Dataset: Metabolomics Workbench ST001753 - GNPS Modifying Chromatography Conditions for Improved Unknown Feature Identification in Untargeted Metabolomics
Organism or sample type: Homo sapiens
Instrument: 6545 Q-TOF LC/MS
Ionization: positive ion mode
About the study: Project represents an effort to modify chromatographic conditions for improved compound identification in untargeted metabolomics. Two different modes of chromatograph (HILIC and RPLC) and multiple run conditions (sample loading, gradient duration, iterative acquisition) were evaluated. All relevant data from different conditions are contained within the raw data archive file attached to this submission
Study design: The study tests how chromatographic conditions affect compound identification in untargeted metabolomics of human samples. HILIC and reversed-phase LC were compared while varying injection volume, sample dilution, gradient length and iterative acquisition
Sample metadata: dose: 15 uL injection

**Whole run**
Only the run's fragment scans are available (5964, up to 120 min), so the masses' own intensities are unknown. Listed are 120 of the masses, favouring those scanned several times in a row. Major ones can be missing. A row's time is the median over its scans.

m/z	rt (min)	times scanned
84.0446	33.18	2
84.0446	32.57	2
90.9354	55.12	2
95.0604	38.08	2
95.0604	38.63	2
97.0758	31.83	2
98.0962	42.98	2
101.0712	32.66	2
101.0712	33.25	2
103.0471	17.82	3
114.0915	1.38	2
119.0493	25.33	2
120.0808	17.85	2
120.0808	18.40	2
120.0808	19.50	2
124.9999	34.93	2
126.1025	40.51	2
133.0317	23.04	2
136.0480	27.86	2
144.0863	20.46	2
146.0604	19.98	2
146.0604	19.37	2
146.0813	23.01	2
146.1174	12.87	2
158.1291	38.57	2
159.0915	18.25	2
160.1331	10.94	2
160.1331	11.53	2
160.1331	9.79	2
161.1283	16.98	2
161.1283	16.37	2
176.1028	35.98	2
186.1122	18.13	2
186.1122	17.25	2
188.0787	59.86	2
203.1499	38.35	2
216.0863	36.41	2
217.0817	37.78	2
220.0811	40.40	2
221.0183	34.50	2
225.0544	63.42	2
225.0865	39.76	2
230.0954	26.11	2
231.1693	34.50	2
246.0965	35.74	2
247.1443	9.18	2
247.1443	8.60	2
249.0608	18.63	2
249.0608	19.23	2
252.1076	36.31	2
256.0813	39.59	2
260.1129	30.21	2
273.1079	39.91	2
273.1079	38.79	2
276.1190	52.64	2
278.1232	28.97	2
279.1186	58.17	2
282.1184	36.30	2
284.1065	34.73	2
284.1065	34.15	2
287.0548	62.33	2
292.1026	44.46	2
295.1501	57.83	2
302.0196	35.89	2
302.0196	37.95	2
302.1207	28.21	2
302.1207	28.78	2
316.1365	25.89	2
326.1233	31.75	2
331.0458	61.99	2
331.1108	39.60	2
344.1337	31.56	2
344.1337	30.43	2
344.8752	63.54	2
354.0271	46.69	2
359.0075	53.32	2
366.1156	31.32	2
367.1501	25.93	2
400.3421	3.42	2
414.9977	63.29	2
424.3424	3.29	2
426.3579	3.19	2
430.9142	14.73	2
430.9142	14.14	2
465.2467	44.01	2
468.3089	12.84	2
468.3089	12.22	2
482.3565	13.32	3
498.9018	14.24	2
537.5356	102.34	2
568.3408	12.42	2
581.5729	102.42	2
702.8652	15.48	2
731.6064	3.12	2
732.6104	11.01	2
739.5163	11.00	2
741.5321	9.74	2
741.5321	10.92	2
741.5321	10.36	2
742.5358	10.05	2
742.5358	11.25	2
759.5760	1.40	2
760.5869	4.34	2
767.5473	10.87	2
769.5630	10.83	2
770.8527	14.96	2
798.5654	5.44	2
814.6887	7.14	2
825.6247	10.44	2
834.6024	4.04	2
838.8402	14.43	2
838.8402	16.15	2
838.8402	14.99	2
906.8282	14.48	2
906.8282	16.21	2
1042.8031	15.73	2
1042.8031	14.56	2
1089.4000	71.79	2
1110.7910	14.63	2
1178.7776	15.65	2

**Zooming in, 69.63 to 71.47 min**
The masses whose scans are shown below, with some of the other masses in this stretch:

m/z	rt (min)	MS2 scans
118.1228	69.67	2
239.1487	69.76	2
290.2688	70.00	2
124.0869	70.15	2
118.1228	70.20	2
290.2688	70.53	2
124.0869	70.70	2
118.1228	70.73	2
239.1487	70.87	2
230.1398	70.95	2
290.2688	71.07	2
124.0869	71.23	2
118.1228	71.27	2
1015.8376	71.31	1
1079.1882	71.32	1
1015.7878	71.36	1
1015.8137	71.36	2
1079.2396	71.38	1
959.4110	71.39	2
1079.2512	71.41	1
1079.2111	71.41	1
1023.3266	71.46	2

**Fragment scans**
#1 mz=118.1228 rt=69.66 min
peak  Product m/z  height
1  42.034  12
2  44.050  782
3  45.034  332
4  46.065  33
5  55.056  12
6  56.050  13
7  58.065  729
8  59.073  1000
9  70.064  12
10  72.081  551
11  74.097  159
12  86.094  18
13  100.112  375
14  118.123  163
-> Likely N,N-Diethylethanolamine, CCN(CC)CCO (C6H15NO, [M+H]+). (p = 0.80). Class: Organonitrogen compounds.
Peak formulas, by exact mass: 44.050 C2H6N+ | 58.065 C3H8N+ | 72.081 C4H10N+ | 74.097 C4H12N+ | 100.112 C6H14N+ | 118.123 C6H16NO+ precursor
Candidates for C6H15NO [M+H]+, with the chance of each: N,N-Diethylethanolamine, CCN(CC)CCO, p=0.80 | not listed, p=0.20

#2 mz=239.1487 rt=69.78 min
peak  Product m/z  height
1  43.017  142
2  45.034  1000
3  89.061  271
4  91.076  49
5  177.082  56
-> Tentatively pentaethylene glycol, OCCOCCOCCOCCOCCO (C10H22O6, [M+H]+). (p = 0.51).
Peak formulas, by exact mass: 43.017 C2H3O+ | 45.034 C2H5O+ | 89.061 C4H9O2+ | 91.076 C4H11O2+
Candidates for C10H22O6 [M+H]+, with the chance of each: pentaethylene glycol, OCCOCCOCCOCCOCCO, p=0.51 | not listed, p=0.49

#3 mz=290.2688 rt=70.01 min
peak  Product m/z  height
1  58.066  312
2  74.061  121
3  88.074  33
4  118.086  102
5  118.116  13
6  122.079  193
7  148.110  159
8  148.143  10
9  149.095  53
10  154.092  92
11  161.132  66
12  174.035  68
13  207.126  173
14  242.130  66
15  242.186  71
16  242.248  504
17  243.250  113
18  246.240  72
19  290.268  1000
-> Ion formula probably C16H36NO3+. (p = 0.76).
Peak formulas, by exact mass: 58.066 C3H8N+ | 74.061 C3H8NO+ | 118.086 C5H12NO2+ | 242.248 C15H32NO+ | 290.268 C16H36NO3+ precursor

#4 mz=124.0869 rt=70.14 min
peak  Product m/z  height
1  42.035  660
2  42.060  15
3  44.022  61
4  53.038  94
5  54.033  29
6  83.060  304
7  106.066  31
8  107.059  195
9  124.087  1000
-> Composition C6H10N3+; not identified further. (p = 1.00).
Peak formulas, by exact mass: 42.035 C2H4N+ | 53.038 C4H5+ | 54.033 C3H4N+ | 83.060 C4H7N2+ | 124.087 C6H10N3+ precursor

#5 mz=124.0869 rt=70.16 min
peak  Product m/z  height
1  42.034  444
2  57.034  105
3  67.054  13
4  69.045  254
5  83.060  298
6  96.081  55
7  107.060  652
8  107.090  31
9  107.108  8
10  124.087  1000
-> Composition C6H10N3+; not identified further. (p = 1.00).
Peak formulas, by exact mass: 42.034 C2H4N+ | 69.045 C3H5N2+ | 83.060 C4H7N2+ | 107.060 C6H7N2+ | 124.087 C6H10N3+ precursor

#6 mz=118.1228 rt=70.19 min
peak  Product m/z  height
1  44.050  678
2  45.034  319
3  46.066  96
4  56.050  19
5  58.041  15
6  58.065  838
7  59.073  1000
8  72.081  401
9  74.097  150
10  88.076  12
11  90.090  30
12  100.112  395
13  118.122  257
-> Likely N,N-Diethylethanolamine, CCN(CC)CCO (C6H15NO, [M+H]+). (p = 0.80). Class: Organonitrogen compounds.
Peak formulas, by exact mass: 44.050 C2H6N+ | 45.034 C2H5O+ | 46.066 C2H8N+ | 58.065 C3H8N+ | 72.081 C4H10N+ | 74.097 C4H12N+ | 100.112 C6H14N+ | 118.122 C6H16NO+ precursor
Candidates for C6H15NO [M+H]+, with the chance of each: N,N-Diethylethanolamine, CCN(CC)CCO, p=0.80 | not listed, p=0.20

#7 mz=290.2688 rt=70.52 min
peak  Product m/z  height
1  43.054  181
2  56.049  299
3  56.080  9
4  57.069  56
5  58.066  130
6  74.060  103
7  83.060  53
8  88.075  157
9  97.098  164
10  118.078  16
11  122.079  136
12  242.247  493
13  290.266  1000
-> Ranked ion formulas (unconfirmed): C16H36NO3+ 0.68. Under C16H36NO3+: fragment formulas: 242.247 C15H32NO+, 88.075 C4H10NO+, 74.060 C3H8NO+, 58.066 C3H8N+, 57.069 C4H9+, 56.049 C3H6N+, 43.054 C3H7+. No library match.

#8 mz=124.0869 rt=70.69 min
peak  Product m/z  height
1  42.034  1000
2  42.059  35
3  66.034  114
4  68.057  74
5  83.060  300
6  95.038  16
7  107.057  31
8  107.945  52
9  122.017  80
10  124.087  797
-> Composition C6H10N3+; not identified further. (p = 0.98).
Peak formulas, by exact mass: 42.034 C2H4N+ | 66.034 C4H4N+ | 83.060 C4H7N2+ | 124.087 C6H10N3+ precursor

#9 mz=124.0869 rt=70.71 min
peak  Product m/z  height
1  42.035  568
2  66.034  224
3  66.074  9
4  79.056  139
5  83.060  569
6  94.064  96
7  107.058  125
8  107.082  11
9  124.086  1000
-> Composition C6H10N3+; not identified further. (p = 1.00).
Peak formulas, by exact mass: 42.035 C2H4N+ | 66.034 C4H4N+ | 83.060 C4H7N2+ | 124.086 C6H10N3+ precursor

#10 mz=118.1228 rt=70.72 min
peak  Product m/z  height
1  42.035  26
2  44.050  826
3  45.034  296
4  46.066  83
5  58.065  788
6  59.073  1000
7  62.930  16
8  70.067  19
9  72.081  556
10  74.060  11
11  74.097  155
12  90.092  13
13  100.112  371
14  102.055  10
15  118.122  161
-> Likely N,N-Diethylethanolamine, CCN(CC)CCO (C6H15NO, [M+H]+). (p = 0.80). Class: Organonitrogen compounds.
Peak formulas, by exact mass: 44.050 C2H6N+ | 45.034 C2H5O+ | 46.066 C2H8N+ | 58.065 C3H8N+ | 72.081 C4H10N+ | 74.097 C4H12N+ | 100.112 C6H14N+ | 118.122 C6H16NO+ precursor
Candidates for C6H15NO [M+H]+, with the chance of each: N,N-Diethylethanolamine, CCN(CC)CCO, p=0.80 | not listed, p=0.20

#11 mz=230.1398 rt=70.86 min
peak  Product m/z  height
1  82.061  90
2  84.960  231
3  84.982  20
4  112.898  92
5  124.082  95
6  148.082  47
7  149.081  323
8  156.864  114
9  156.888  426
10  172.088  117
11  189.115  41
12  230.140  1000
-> Ion formula probably C12H16N5+. This scan alone may not settle the call.

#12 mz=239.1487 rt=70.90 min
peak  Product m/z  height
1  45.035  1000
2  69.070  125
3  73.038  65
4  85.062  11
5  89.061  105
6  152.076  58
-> Composition C10H23O6+; not identified further. This scan alone may not settle the call.

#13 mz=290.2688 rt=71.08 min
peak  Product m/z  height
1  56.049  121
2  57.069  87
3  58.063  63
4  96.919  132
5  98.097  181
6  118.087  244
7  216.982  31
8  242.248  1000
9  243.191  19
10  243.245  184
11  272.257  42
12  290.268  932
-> C16H36NO3+; most likely C16H35NO3 as [M+H]+. No structure assigned. (p = 0.77). Class: Organonitrogen compounds.
Peak formulas, by exact mass: 56.049 C3H6N+ | 57.069 C4H9+ | 98.097 C6H12N+ | 118.087 C5H12NO2+ | 242.248 C15H32NO+ | 272.257 C16H34NO2+ | 290.268 C16H36NO3+ precursor
Candidates for C16H35NO3 [M+H]+, with the chance of each: N,N-bis(2-hydroxyethyl)dodecan-1-amine oxide, CCCCCCCCCCCC[N+]([O-])(CCO)CCO, p=0.46 | not listed, p=0.54

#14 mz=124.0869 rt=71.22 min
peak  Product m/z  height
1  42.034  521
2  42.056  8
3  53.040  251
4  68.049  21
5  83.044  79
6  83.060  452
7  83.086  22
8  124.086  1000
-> Composition C6H10N3+; not identified further. (p = 1.00). Class: Organonitrogen compounds.
Peak formulas, by exact mass: 42.034 C2H4N+ | 83.060 C4H7N2+ | 124.086 C6H10N3+ precursor

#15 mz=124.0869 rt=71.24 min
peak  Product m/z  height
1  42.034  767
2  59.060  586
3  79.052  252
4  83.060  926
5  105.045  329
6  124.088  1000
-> Composition C6H10N3+; not identified further. (p = 1.00).
Peak formulas, by exact mass: 42.034 C2H4N+ | 59.060 C2H7N2+ | 83.060 C4H7N2+ | 124.088 C6H10N3+ precursor

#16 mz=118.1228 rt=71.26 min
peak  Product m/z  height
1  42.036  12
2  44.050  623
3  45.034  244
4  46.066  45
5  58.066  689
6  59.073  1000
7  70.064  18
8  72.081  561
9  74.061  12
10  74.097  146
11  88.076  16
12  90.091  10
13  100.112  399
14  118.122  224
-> Likely N,N-Diethylethanolamine, CCN(CC)CCO (C6H15NO, [M+H]+). (p = 0.80). Class: Organonitrogen compounds.
Peak formulas, by exact mass: 44.050 C2H6N+ | 45.034 C2H5O+ | 46.066 C2H8N+ | 58.066 C3H8N+ | 72.081 C4H10N+ | 74.097 C4H12N+ | 100.112 C6H14N+ | 118.122 C6H16NO+ precursor
Candidates for C6H15NO [M+H]+, with the chance of each: N,N-Diethylethanolamine, CCN(CC)CCO, p=0.80 | not listed, p=0.20

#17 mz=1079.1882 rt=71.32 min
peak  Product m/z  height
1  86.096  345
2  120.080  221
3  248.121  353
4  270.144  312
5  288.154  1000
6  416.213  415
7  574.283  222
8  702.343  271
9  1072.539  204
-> Low-mass fragments fit 120.080 C8H10N+, 86.096 C5H12N+. No formula scored well. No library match.

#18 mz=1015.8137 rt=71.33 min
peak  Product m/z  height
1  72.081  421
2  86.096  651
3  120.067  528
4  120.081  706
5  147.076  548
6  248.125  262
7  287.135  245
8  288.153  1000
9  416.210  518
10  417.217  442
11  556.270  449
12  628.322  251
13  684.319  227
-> Low-mass fragments fit 147.076 C5H11N2O3+, 120.081 C8H10N+, 86.096 C5H12N+, 72.081 C4H10N+. No formula scored well. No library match.

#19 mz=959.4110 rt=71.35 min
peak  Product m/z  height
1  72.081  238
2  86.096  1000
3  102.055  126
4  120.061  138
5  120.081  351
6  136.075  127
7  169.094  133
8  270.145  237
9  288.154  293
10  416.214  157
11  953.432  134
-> Low-mass fragments fit 120.081 C8H10N+, 102.055 C4H8NO2+, 86.096 C5H12N+, 72.081 C4H10N+. No formula scored well. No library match.

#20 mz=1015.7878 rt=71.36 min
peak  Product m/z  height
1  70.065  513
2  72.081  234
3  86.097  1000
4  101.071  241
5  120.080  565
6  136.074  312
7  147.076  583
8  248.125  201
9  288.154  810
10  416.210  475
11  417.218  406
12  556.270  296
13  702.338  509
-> Low-mass fragments fit 147.076 C5H11N2O3+, 120.080 C8H10N+, 101.071 C4H9N2O+, 86.097 C5H12N+, 72.081 C4H10N+, 70.065 C4H8N+. No formula scored well. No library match.

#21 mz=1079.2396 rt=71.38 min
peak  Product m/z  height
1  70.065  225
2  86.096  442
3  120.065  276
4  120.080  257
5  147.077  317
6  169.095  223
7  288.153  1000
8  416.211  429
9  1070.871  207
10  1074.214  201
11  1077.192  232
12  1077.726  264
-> Low-mass fragments fit 120.080 C8H10N+, 120.065 C4H10NO3+, 86.096 C5H12N+, 70.065 C4H8N+. No formula scored well. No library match.

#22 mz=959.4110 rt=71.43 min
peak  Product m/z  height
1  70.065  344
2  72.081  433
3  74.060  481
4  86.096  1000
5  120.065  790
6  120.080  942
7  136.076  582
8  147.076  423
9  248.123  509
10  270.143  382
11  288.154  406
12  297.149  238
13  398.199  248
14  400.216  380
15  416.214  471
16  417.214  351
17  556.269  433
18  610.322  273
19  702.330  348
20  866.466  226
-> Low-mass fragments fit 147.076 C5H11N2O3+, 136.076 C8H10NO+, 120.065 C4H10NO3+, 86.096 C5H12N+, 74.060 C3H8NO+, 72.081 C4H10N+, 70.065 C4H8N+. No formula scored well. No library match.

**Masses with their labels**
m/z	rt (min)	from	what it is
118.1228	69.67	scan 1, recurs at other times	likely N,N-Diethylethanolamine, C6H15NO [M+H]+, usually a lab contaminant (perhaps background, or a peak's tail)
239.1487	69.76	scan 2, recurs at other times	tentatively pentaethylene glycol, C10H22O6 [M+H]+, usually a lab contaminant (perhaps background, or a peak's tail)
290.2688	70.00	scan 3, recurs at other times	tentatively C16H36NO3+ (perhaps background, or a peak's tail)
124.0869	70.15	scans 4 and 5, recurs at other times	C6H10N3+ (perhaps background, or a peak's tail)
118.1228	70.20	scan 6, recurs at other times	likely N,N-Diethylethanolamine, C6H15NO [M+H]+, usually a lab contaminant (perhaps background, or a peak's tail)
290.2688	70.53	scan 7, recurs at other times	unassigned (perhaps background, or a peak's tail)
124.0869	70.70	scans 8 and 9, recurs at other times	C6H10N3+ (perhaps background, or a peak's tail)
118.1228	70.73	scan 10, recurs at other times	likely N,N-Diethylethanolamine, C6H15NO [M+H]+, usually a lab contaminant (perhaps background, or a peak's tail)
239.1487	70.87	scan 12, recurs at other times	probably C10H23O6+ (perhaps background, or a peak's tail)
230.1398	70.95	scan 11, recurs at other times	tentatively C12H16N5+ (perhaps background, or a peak's tail)
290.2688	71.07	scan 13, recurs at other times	probably C16H35NO3 [M+H]+ (perhaps background, or a peak's tail)
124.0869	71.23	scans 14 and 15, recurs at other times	C6H10N3+ (perhaps background, or a peak's tail)
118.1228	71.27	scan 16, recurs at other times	likely N,N-Diethylethanolamine, C6H15NO [M+H]+, usually a lab contaminant (perhaps background, or a peak's tail)
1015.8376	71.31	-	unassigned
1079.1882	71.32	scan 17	unassigned
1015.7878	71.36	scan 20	unassigned
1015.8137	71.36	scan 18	unassigned
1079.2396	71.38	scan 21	unassigned
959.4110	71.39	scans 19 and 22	unassigned
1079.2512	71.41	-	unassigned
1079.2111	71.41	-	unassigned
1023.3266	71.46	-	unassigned